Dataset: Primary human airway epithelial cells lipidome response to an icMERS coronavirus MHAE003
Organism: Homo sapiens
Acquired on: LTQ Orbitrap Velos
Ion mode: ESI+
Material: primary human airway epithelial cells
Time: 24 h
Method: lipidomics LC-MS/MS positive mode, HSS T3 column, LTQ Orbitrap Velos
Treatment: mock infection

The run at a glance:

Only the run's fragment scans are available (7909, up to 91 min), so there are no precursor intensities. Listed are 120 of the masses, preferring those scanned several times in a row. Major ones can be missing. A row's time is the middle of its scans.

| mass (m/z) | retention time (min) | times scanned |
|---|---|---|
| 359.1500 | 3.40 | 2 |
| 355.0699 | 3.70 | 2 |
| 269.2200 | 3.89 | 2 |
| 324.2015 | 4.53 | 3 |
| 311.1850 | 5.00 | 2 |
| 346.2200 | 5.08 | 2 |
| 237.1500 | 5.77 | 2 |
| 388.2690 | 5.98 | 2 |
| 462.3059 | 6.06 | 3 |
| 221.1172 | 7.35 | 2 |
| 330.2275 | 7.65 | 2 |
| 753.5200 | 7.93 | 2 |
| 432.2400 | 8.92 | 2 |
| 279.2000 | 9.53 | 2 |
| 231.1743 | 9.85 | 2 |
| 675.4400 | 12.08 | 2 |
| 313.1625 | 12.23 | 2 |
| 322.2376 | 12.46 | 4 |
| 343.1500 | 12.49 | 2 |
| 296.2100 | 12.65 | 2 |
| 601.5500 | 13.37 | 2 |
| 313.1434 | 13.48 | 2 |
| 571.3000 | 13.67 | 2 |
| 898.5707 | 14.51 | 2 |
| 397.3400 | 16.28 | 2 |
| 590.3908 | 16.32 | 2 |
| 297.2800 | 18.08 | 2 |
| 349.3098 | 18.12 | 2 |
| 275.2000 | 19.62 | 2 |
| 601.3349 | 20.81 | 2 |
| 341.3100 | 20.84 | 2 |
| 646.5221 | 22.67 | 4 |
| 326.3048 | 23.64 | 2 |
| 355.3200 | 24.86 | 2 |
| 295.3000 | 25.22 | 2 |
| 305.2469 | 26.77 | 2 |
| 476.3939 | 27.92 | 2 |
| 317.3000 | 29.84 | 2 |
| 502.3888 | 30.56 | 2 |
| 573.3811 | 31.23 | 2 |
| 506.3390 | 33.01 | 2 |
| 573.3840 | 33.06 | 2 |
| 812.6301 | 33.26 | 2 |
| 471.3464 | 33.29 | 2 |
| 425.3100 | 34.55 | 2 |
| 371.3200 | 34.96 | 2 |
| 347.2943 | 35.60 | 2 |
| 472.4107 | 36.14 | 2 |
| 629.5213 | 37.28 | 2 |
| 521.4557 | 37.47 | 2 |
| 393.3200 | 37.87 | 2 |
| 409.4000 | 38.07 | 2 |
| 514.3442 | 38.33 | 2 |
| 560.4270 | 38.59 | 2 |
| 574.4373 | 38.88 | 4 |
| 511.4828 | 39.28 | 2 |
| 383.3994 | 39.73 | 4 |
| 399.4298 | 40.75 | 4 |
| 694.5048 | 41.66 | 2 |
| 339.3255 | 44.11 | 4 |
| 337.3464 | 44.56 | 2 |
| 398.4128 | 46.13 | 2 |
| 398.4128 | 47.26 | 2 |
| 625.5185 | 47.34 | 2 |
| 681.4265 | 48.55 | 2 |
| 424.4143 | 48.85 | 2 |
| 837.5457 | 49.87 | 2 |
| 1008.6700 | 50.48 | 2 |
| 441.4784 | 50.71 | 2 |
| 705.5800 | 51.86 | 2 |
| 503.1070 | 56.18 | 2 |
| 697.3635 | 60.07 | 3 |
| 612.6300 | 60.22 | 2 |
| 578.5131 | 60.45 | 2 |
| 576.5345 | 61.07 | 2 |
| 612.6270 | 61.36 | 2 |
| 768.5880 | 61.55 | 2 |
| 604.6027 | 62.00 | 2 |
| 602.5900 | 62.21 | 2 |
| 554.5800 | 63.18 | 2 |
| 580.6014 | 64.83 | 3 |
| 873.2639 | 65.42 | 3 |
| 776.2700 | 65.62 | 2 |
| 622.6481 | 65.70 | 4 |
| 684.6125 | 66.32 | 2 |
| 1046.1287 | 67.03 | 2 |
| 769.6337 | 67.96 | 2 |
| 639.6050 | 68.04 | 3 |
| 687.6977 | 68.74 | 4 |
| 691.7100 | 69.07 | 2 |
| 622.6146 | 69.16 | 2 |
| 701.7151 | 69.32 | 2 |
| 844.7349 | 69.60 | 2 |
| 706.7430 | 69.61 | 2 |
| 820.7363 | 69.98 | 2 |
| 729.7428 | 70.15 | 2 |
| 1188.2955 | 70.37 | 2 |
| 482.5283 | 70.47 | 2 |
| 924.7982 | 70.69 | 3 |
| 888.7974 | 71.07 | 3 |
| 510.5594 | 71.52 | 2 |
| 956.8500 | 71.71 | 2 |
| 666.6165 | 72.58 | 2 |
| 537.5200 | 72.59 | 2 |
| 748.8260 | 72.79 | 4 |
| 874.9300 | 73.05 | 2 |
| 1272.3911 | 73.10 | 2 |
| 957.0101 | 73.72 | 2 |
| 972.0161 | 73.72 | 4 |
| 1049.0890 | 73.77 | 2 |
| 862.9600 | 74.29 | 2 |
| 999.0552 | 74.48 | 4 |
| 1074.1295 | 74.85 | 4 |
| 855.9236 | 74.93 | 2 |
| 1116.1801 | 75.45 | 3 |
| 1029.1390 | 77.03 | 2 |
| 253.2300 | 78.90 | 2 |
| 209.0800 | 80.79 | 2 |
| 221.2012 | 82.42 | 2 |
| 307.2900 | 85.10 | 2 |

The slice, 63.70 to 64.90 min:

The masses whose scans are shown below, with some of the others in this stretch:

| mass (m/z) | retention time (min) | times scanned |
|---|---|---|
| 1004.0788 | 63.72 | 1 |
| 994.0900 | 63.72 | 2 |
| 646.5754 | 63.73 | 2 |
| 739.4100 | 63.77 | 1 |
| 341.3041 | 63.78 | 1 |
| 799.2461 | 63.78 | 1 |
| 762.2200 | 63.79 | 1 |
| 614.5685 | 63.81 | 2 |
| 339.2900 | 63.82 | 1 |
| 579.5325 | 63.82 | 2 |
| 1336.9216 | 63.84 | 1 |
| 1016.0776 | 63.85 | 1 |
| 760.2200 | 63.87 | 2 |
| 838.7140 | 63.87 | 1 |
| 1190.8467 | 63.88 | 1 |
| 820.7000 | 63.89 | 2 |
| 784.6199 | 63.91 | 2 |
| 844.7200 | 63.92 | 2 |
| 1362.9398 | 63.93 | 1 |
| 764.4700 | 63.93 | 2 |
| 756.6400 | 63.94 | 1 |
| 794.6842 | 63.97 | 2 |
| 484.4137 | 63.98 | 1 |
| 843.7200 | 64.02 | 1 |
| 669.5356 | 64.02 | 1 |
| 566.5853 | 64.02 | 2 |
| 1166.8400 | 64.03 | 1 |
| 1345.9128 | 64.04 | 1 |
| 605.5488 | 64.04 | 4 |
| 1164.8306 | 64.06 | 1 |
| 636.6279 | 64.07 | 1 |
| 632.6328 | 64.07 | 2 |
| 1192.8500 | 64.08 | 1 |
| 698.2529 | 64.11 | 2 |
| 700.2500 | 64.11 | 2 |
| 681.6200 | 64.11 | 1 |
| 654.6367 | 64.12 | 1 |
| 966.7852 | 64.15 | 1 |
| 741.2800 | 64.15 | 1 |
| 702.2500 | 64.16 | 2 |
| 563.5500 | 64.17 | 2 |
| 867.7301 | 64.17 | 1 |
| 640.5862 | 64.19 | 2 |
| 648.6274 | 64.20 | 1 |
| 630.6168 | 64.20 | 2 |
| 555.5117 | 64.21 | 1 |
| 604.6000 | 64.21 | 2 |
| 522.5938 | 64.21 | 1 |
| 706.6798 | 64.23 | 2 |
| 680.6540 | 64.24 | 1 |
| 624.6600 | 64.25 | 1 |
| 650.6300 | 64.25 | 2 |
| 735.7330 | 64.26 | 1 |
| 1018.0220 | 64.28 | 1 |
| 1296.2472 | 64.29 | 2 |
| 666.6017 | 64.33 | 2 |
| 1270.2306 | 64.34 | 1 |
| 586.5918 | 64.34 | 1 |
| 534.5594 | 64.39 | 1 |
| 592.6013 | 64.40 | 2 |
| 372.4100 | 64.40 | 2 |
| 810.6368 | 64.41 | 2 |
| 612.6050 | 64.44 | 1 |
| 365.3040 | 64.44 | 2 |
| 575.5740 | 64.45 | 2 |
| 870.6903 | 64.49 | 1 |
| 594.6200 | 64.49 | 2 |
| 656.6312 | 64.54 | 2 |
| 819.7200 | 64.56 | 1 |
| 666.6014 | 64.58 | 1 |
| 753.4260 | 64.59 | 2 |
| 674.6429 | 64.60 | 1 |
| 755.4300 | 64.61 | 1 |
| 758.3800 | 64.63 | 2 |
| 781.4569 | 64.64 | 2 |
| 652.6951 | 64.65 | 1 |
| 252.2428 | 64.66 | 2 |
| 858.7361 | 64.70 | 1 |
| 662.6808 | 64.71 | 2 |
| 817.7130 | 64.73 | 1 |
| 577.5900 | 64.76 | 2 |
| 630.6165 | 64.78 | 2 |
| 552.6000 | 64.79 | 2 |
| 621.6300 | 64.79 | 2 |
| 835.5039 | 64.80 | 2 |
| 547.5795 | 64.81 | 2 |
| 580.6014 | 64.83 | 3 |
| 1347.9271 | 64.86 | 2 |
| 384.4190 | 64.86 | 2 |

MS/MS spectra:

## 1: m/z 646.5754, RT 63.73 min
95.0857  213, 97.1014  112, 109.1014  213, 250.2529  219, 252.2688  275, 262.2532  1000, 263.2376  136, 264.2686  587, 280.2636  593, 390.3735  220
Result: Likely inorganic or metal-containing ion. This scan alone may not settle the call. Estimated probability 0.78.

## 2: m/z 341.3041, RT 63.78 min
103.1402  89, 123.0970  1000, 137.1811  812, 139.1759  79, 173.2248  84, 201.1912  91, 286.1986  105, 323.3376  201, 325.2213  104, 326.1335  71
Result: The ion is C21H41O3+. This scan alone may not settle the call. Some main peaks are unassigned, so the spectrum may be mixed.

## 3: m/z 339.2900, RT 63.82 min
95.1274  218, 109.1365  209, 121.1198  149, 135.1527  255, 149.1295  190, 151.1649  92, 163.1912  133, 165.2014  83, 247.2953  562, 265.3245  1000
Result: The ion is C21H39O3+. This scan alone may not settle the call. Some main peaks are unassigned, so the spectrum may be mixed.

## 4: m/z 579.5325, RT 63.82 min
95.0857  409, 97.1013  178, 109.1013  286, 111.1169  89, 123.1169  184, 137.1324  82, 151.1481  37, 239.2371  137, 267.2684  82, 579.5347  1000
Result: Ion formula probably C37H71O4+.
Assigned peaks:
95.0857: C7H11+
97.1013: C7H13+
109.1013: C8H13+
111.1169: C8H15+
123.1169: C9H15+
137.1324: C10H17+
151.1481: C11H19+
239.2371: C16H31O+
267.2684: C18H35O+
579.5347: C37H71O4+ precursor

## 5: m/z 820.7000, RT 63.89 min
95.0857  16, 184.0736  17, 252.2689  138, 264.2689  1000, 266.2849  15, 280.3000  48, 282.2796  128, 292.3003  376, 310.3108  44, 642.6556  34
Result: C50H94NO7+; most likely C50H95NO8 as [M+H-H2O]+. No structure assigned. Estimated probability 0.97. Likely class: Sphingolipids.
Assigned peaks:
252.2689: C17H34N+
264.2689: C18H34N+
280.3000: C19H38N+
282.2796: C18H36NO+
292.3003: C20H38N+
310.3108: C20H40NO+

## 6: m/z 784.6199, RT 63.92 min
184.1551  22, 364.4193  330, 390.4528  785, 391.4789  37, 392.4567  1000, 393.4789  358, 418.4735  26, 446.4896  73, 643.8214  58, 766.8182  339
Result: Ion formula probably C45H87NO7P+. Some main peaks are unassigned, so the spectrum may be mixed.

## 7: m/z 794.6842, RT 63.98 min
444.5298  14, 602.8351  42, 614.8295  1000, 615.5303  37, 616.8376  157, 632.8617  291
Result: The ion is C48H92NO7+. This scan alone may not settle the call. Some main peaks are unassigned, so the spectrum may be mixed.

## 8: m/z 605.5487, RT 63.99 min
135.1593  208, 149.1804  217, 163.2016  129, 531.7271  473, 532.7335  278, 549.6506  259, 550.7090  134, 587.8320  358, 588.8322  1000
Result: The ion is C39H73O4+. This scan alone may not settle the call.

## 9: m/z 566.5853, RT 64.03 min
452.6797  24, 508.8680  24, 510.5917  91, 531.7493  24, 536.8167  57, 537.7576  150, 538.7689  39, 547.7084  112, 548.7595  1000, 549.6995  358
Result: The ion is C37H76NO2+. This scan alone may not settle the call.

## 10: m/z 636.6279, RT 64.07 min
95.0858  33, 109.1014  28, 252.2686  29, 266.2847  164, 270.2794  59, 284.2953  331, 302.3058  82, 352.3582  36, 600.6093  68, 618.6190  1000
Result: The ion is C41H82NO3+. Estimated probability 1.00. Likely class: Sphingolipids.
Assigned peaks:
266.2847: C18H36N+
270.2794: C17H36NO+
284.2953: C18H38NO+
302.3058: C18H40NO2+
600.6093: C41H78NO+ loss of 2 H2O
618.6190: C41H80NO2+ loss of H2O

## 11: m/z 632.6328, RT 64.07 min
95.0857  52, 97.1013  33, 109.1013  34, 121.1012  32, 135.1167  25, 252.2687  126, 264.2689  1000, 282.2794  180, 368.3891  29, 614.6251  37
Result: The fragments point to ceramide: Cer 18:1;O2/24:0, C42H83NO3, [M+H-H2O]+. Double-bond positions are not determined.
Assigned peaks:
95.0857: C7H11+
252.2687: C17H34N+
264.2689: C18H34N+
282.2794: C18H36NO+

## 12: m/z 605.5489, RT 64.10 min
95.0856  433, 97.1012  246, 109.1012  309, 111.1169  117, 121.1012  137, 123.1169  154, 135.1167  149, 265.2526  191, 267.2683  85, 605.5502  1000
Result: C39H73O4+; most likely C39H74O5 as [M+H-H2O]+. No structure assigned. Estimated probability 0.95. Likely class: Glycerolipids.
Assigned peaks:
95.0856: C7H11+
97.1012: C7H13+
109.1012: C8H13+
111.1169: C8H15+
121.1012: C9H13+
123.1169: C9H15+
135.1167: C10H15+
265.2526: C18H33O+
267.2683: C18H35O+
605.5502: C39H73O4+ precursor

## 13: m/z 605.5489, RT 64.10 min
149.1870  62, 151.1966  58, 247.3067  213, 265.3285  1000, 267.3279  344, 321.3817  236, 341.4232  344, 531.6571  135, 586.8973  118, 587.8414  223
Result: The ion is C39H73O4+. This scan alone may not settle the call.

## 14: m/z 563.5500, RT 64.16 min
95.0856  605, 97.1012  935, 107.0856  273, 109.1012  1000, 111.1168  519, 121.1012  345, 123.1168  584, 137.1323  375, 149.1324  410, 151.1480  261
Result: C36H71N2O2+; most likely C36H70N2O2 as [M+H]+. No structure assigned. Estimated probability 0.77.
Assigned peaks:
95.0856: C7H11+
97.1012: C7H13+
107.0856: C8H11+
109.1012: C8H13+
111.1168: C8H15+
121.1012: C9H13+
123.1168: C9H15+
137.1323: C10H17+
149.1324: C11H17+
151.1480: C11H19+

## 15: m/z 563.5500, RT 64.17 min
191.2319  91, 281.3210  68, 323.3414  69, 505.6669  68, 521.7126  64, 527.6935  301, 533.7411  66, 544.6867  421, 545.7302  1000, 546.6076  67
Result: Ion formula probably C36H71N2O2+. This scan alone may not settle the call.

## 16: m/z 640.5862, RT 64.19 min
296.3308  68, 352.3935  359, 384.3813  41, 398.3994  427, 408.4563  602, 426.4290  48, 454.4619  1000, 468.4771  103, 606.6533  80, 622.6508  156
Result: The ion is C39H78NO5+. Estimated probability 0.99.
Assigned peaks:
296.3308: C20H42N+
352.3935: C24H50N+
384.3813: C24H50NO2+
398.3994: C25H52NO2+
408.4563: C28H58N+
426.4290: C27H56NO2+
454.4619: C29H60NO2+
468.4771: C30H62NO2+

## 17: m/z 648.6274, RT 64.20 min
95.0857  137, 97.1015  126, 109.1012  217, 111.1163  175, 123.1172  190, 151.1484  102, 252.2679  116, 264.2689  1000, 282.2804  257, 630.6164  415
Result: Cer 18:1;O2/24:1, C42H81NO3, [M+H]+; ceramide by its class-specific fragments.
Assigned peaks:
95.0857: C7H11+
97.1015: C7H13+
109.1012: C8H13+
111.1163: C8H15+
123.1172: C9H15+
151.1484: C11H19+
252.2679: C17H34N+
264.2689: C18H34N+
282.2804: C18H36NO+
630.6164: C42H80NO2+ loss of H2O

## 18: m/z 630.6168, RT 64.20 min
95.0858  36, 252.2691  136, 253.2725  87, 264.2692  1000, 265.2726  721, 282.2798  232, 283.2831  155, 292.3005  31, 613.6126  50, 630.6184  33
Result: Appears at about the same time as scan 17, and the two masses fit one molecule, C42H81NO3, as [M+H]+ there and [M+H-H2O]+ here. So this ion is probably C42H80NO2+.
Assigned peaks:
252.2691: C17H34N+
264.2692: C18H34N+
282.2798: C18H36NO+
630.6184: C42H80NO2+ precursor

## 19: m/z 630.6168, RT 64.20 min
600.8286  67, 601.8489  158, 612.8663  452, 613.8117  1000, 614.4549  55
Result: Elutes with scan 17, and the two masses fit one molecule, C42H81NO3, as [M+H]+ there and [M+H-H2O]+ here. That would make the ion C42H80NO2+.

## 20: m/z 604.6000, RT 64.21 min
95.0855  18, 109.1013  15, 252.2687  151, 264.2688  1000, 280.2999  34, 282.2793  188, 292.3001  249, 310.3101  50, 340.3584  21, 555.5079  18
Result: Lipid: Cer 18:1;O2/22:0 (C40H79NO3, [M+H-H2O]+).
Assigned peaks:
252.2687: C17H34N+
264.2688: C18H34N+
282.2793: C18H36NO+
292.3001: C20H38N+
310.3101: C20H40NO+

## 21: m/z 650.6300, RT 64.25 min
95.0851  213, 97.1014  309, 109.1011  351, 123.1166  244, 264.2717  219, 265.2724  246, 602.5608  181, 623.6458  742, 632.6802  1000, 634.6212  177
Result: Small ions: 123.1166 C9H15+, 109.1011 C8H13+, 97.1014 C7H13+, 95.0851 C7H11+.

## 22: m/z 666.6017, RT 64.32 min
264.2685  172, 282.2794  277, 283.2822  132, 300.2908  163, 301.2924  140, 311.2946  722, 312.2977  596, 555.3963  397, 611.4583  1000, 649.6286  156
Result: Ion formula probably C41H80NO5+. Some main peaks are unassigned, so the spectrum may be mixed.

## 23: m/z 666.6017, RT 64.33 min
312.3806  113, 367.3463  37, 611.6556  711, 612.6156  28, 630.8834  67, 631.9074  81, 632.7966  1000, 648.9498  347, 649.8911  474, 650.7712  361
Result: The ion is C41H80NO5+. This scan alone may not settle the call. Some main peaks are unassigned, so the spectrum may be mixed.

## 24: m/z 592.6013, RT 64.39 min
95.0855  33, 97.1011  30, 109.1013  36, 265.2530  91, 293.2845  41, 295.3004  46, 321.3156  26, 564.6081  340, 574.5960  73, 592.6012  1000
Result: C39H78NO2+; most likely C39H77NO2 as [M+H]+. No structure assigned. Estimated probability 0.72.
Assigned peaks:
95.0855: C7H11+
97.1011: C7H13+
109.1013: C8H13+
265.2530: C18H33O+
293.2845: C20H37O+
295.3004: C20H39O+
321.3156: C22H41O+
564.6081: C38H78NO+ loss of CO
574.5960: C39H76NO+ loss of H2O
592.6012: C39H78NO2+ precursor

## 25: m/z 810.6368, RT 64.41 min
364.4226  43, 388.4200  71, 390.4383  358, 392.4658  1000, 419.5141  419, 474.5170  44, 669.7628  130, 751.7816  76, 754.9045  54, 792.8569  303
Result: The ion is C47H89NO7P+. This scan alone may not settle the call. Some main peaks are unassigned, so the spectrum may be mixed.

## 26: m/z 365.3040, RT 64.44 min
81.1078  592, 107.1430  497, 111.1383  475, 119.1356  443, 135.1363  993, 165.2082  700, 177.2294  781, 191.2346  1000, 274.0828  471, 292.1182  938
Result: The ion is C23H41O3+. This scan alone may not settle the call. Some main peaks are unassigned, so the spectrum may be mixed.

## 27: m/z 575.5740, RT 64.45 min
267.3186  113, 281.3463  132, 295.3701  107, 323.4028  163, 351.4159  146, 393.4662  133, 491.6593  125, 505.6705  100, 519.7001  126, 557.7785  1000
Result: Ion formula probably C39H75O2+. This ion alone may not settle the call. Some main peaks are unassigned, so the spectrum may be mixed.

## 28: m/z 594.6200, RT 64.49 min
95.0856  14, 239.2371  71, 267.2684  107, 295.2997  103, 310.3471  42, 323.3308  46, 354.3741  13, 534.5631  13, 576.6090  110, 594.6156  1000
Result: Mass differences fit H2O to 576.6090. Ranked ion formulas (unconfirmed): C39H80NO2+ 0.90. If right, neutral C39H79NO2, [M+H]+. If C39H80NO2+: peaks explained: 576.6090 C39H78NO+, 534.5631 C36H72NO+, 354.3741 C23H48NO+, 323.3308 C22H43O+, 310.3471 C21H44N+, 295.2997 C20H39O+, 267.2684 C18H35O+, 239.2371 C16H31O+, 95.0856 C7H11+.

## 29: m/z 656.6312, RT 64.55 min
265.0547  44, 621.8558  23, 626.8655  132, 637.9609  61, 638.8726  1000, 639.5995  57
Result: Ion formula probably C44H82NO2+. This scan alone may not settle the call. Some main peaks are unassigned, so the spectrum may be mixed.

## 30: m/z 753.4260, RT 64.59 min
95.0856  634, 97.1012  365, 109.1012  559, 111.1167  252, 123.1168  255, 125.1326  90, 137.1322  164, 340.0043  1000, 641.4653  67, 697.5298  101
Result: Small ions: 137.1322 C10H17+, 125.1326 C9H17+, 123.1168 C9H15+, 111.1167 C8H15+, 109.1012 C8H13+, 97.1012 C7H13+, 95.0856 C7H11+.

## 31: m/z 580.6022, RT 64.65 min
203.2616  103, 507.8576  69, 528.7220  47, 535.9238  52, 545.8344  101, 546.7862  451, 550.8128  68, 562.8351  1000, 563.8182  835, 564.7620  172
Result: Ion formula probably C38H78NO2+. This scan alone may not settle the call.

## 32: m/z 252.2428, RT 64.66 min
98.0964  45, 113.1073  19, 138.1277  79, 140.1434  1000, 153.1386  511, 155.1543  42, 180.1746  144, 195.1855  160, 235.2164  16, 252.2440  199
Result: C15H30N3+; most likely C15H29N3 as [M+H]+. No structure assigned. Estimated probability 0.98.
Assigned peaks:
98.0964: C6H12N+
138.1277: C9H16N+
140.1434: C9H18N+
153.1386: C9H17N2+ loss of C6H13N
155.1543: C9H19N2+ loss of C6H11N
180.1746: C12H22N+ loss of C3H8N2
195.1855: C12H23N2+ loss of C3H7N
252.2440: C15H30N3+ precursor

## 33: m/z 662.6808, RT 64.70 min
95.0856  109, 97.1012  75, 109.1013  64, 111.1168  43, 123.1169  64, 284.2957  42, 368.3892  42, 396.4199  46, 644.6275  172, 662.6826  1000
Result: Likely inorganic or metal-containing ion. This scan alone may not settle the call. Estimated probability 0.70.

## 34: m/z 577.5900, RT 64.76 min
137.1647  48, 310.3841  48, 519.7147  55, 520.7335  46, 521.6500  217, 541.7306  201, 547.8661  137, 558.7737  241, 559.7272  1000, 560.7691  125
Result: Ion formula probably C39H77O2+. This scan alone may not settle the call.

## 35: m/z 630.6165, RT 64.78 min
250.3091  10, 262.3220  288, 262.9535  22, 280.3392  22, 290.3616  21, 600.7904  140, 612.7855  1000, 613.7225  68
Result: Likely inorganic or metal-containing ion. Estimated probability 0.80.

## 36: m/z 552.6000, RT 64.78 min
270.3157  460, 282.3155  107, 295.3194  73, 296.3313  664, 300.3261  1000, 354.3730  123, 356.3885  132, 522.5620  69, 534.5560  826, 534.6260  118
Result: Likely inorganic or metal-containing ion. This scan alone may not settle the call. Estimated probability 0.76.

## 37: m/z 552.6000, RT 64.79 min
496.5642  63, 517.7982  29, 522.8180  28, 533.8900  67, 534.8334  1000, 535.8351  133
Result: Likely inorganic or metal-containing ion. This scan alone may not settle the call. Estimated probability 0.74.

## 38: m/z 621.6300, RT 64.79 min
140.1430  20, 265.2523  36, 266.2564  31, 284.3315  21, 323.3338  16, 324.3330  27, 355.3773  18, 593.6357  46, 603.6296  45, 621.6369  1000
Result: Mass differences fit CO to 593.6357. Small ions: 140.1430 C9H18N+.

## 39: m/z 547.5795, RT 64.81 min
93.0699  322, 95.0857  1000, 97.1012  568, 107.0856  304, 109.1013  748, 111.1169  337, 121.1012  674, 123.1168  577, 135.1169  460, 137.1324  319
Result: Ion formula probably C38H75O+. Estimated probability 0.62.
Assigned peaks:
93.0699: C7H9+
95.0857: C7H11+
97.1012: C7H13+
107.0856: C8H11+
109.1013: C8H13+
111.1169: C8H15+
121.1012: C9H13+
123.1168: C9H15+
135.1169: C10H15+
137.1324: C10H17+

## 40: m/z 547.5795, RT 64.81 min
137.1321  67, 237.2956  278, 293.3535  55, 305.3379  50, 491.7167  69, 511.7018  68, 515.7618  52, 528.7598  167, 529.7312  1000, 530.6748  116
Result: Ion formula probably C38H75O+. This scan alone may not settle the call.

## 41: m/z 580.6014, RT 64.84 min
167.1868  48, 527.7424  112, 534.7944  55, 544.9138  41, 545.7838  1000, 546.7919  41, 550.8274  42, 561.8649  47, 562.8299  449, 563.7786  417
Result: Ion formula probably C38H78NO2+. This scan alone may not settle the call. Some main peaks are unassigned, so the spectrum may be mixed.

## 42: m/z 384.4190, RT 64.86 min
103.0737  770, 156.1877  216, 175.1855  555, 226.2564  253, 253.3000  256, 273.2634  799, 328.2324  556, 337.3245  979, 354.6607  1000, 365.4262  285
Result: The ion is C25H54NO+. This scan alone may not settle the call. Some main peaks are unassigned, so the spectrum may be mixed.

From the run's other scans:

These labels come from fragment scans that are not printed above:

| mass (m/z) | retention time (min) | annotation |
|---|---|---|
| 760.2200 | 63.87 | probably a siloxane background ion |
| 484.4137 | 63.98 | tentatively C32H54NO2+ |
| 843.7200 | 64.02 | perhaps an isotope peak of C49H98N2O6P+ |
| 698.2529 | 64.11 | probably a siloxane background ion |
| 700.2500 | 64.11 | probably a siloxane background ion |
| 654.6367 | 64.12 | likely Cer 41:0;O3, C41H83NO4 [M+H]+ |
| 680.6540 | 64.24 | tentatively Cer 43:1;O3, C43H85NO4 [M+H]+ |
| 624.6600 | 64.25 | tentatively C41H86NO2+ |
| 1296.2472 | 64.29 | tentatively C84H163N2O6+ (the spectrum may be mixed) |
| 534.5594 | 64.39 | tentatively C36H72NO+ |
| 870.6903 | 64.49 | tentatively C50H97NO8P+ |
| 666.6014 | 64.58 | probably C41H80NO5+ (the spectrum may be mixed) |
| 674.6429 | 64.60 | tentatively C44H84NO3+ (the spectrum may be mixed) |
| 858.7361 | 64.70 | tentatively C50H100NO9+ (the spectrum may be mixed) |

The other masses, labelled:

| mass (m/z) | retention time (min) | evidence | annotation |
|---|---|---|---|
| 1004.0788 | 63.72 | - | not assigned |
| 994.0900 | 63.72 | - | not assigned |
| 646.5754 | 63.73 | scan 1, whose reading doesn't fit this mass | not assigned |
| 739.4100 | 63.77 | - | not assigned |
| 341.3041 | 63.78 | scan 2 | probably C21H41O3+ (the spectrum may be mixed) |
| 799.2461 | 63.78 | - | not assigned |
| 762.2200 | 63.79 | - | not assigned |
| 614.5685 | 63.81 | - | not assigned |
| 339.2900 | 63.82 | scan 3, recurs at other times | probably C21H39O3+ (the spectrum may be mixed) (perhaps background, or a peak's tail) |
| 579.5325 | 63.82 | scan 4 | tentatively C37H71O4+ |
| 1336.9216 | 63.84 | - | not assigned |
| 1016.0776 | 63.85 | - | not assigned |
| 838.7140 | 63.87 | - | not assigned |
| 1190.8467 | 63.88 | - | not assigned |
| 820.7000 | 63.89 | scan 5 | probably C50H95NO8 [M+H-H2O]+ |
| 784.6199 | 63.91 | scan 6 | tentatively C45H87NO7P+ (the spectrum may be mixed) |
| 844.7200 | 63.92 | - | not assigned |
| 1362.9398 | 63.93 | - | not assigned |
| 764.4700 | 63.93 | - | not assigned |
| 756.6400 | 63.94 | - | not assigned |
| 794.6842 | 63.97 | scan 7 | probably C48H92NO7+ (the spectrum may be mixed) |
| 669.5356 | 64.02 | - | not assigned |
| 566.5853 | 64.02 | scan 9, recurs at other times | probably C37H76NO2+ (perhaps background, or a peak's tail) |
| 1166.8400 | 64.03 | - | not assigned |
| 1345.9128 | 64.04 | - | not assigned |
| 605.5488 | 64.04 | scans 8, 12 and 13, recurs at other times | probably C39H74O5 [M+H-H2O]+ (perhaps background, or a peak's tail) |
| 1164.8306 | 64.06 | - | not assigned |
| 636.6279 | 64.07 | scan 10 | C41H82NO3+ |
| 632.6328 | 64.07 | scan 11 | Cer 18:1;O2/24:0, C42H83NO3 [M+H-H2O]+ |
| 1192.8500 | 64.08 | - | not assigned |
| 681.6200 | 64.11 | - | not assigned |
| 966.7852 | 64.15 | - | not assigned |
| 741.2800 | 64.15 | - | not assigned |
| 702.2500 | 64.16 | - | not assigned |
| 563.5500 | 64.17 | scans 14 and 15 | probably C36H70N2O2 [M+H]+ |
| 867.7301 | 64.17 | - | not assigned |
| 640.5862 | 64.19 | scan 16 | C39H78NO5+ |
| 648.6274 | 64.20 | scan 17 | Cer 18:1;O2/24:1, C42H81NO3 [M+H]+ |
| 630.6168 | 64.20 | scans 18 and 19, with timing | probably [M+H-H2O]+ of the molecule that gives 648.6274 (Cer 18:1;O2/24:1) |
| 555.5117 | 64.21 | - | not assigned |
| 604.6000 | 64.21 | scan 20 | Cer 18:1;O2/22:0, C40H79NO3 [M+H-H2O]+ |
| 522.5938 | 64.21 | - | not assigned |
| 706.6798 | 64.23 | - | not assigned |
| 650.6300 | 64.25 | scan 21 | not assigned |
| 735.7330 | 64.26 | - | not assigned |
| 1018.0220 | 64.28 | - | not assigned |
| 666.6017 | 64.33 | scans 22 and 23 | tentatively C41H80NO5+ (the spectrum may be mixed) |
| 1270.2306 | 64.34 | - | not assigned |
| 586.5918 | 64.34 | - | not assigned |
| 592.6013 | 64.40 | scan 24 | probably C39H77NO2 [M+H]+ |
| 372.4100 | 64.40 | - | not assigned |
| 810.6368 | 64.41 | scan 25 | probably C47H89NO7P+ (the spectrum may be mixed) |
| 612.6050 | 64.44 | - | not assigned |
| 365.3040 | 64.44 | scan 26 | probably C23H41O3+ (the spectrum may be mixed) |
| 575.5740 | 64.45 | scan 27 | tentatively C39H75O2+ (the spectrum may be mixed) |
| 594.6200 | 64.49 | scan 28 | not assigned |
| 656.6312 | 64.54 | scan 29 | tentatively C44H82NO2+ (the spectrum may be mixed) |
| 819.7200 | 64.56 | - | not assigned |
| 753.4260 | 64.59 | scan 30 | not assigned |
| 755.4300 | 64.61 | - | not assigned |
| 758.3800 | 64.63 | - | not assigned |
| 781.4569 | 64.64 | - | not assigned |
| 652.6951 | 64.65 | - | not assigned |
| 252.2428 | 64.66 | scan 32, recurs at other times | probably C15H29N3 [M+H]+ (perhaps background, or a peak's tail) |
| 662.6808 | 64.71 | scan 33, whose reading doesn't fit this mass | not assigned |
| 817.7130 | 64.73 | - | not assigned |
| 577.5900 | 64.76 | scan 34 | tentatively C39H77O2+ |
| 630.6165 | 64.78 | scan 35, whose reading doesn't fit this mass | not assigned |
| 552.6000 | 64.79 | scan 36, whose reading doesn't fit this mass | not assigned |
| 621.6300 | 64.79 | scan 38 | not assigned |
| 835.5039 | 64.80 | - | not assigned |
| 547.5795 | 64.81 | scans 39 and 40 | tentatively C38H75O+ |
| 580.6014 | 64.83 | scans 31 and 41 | tentatively C38H78NO2+ |
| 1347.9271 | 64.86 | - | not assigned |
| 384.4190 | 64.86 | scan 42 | probably C25H54NO+ (the spectrum may be mixed) |

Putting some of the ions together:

- At 64.20 min, 2 masses probably come from one molecule, Cer 18:1;O2/24:1 (C42H81NO3): 648.6274 [M+H]+ and 630.6168 [M+H-H2O]+.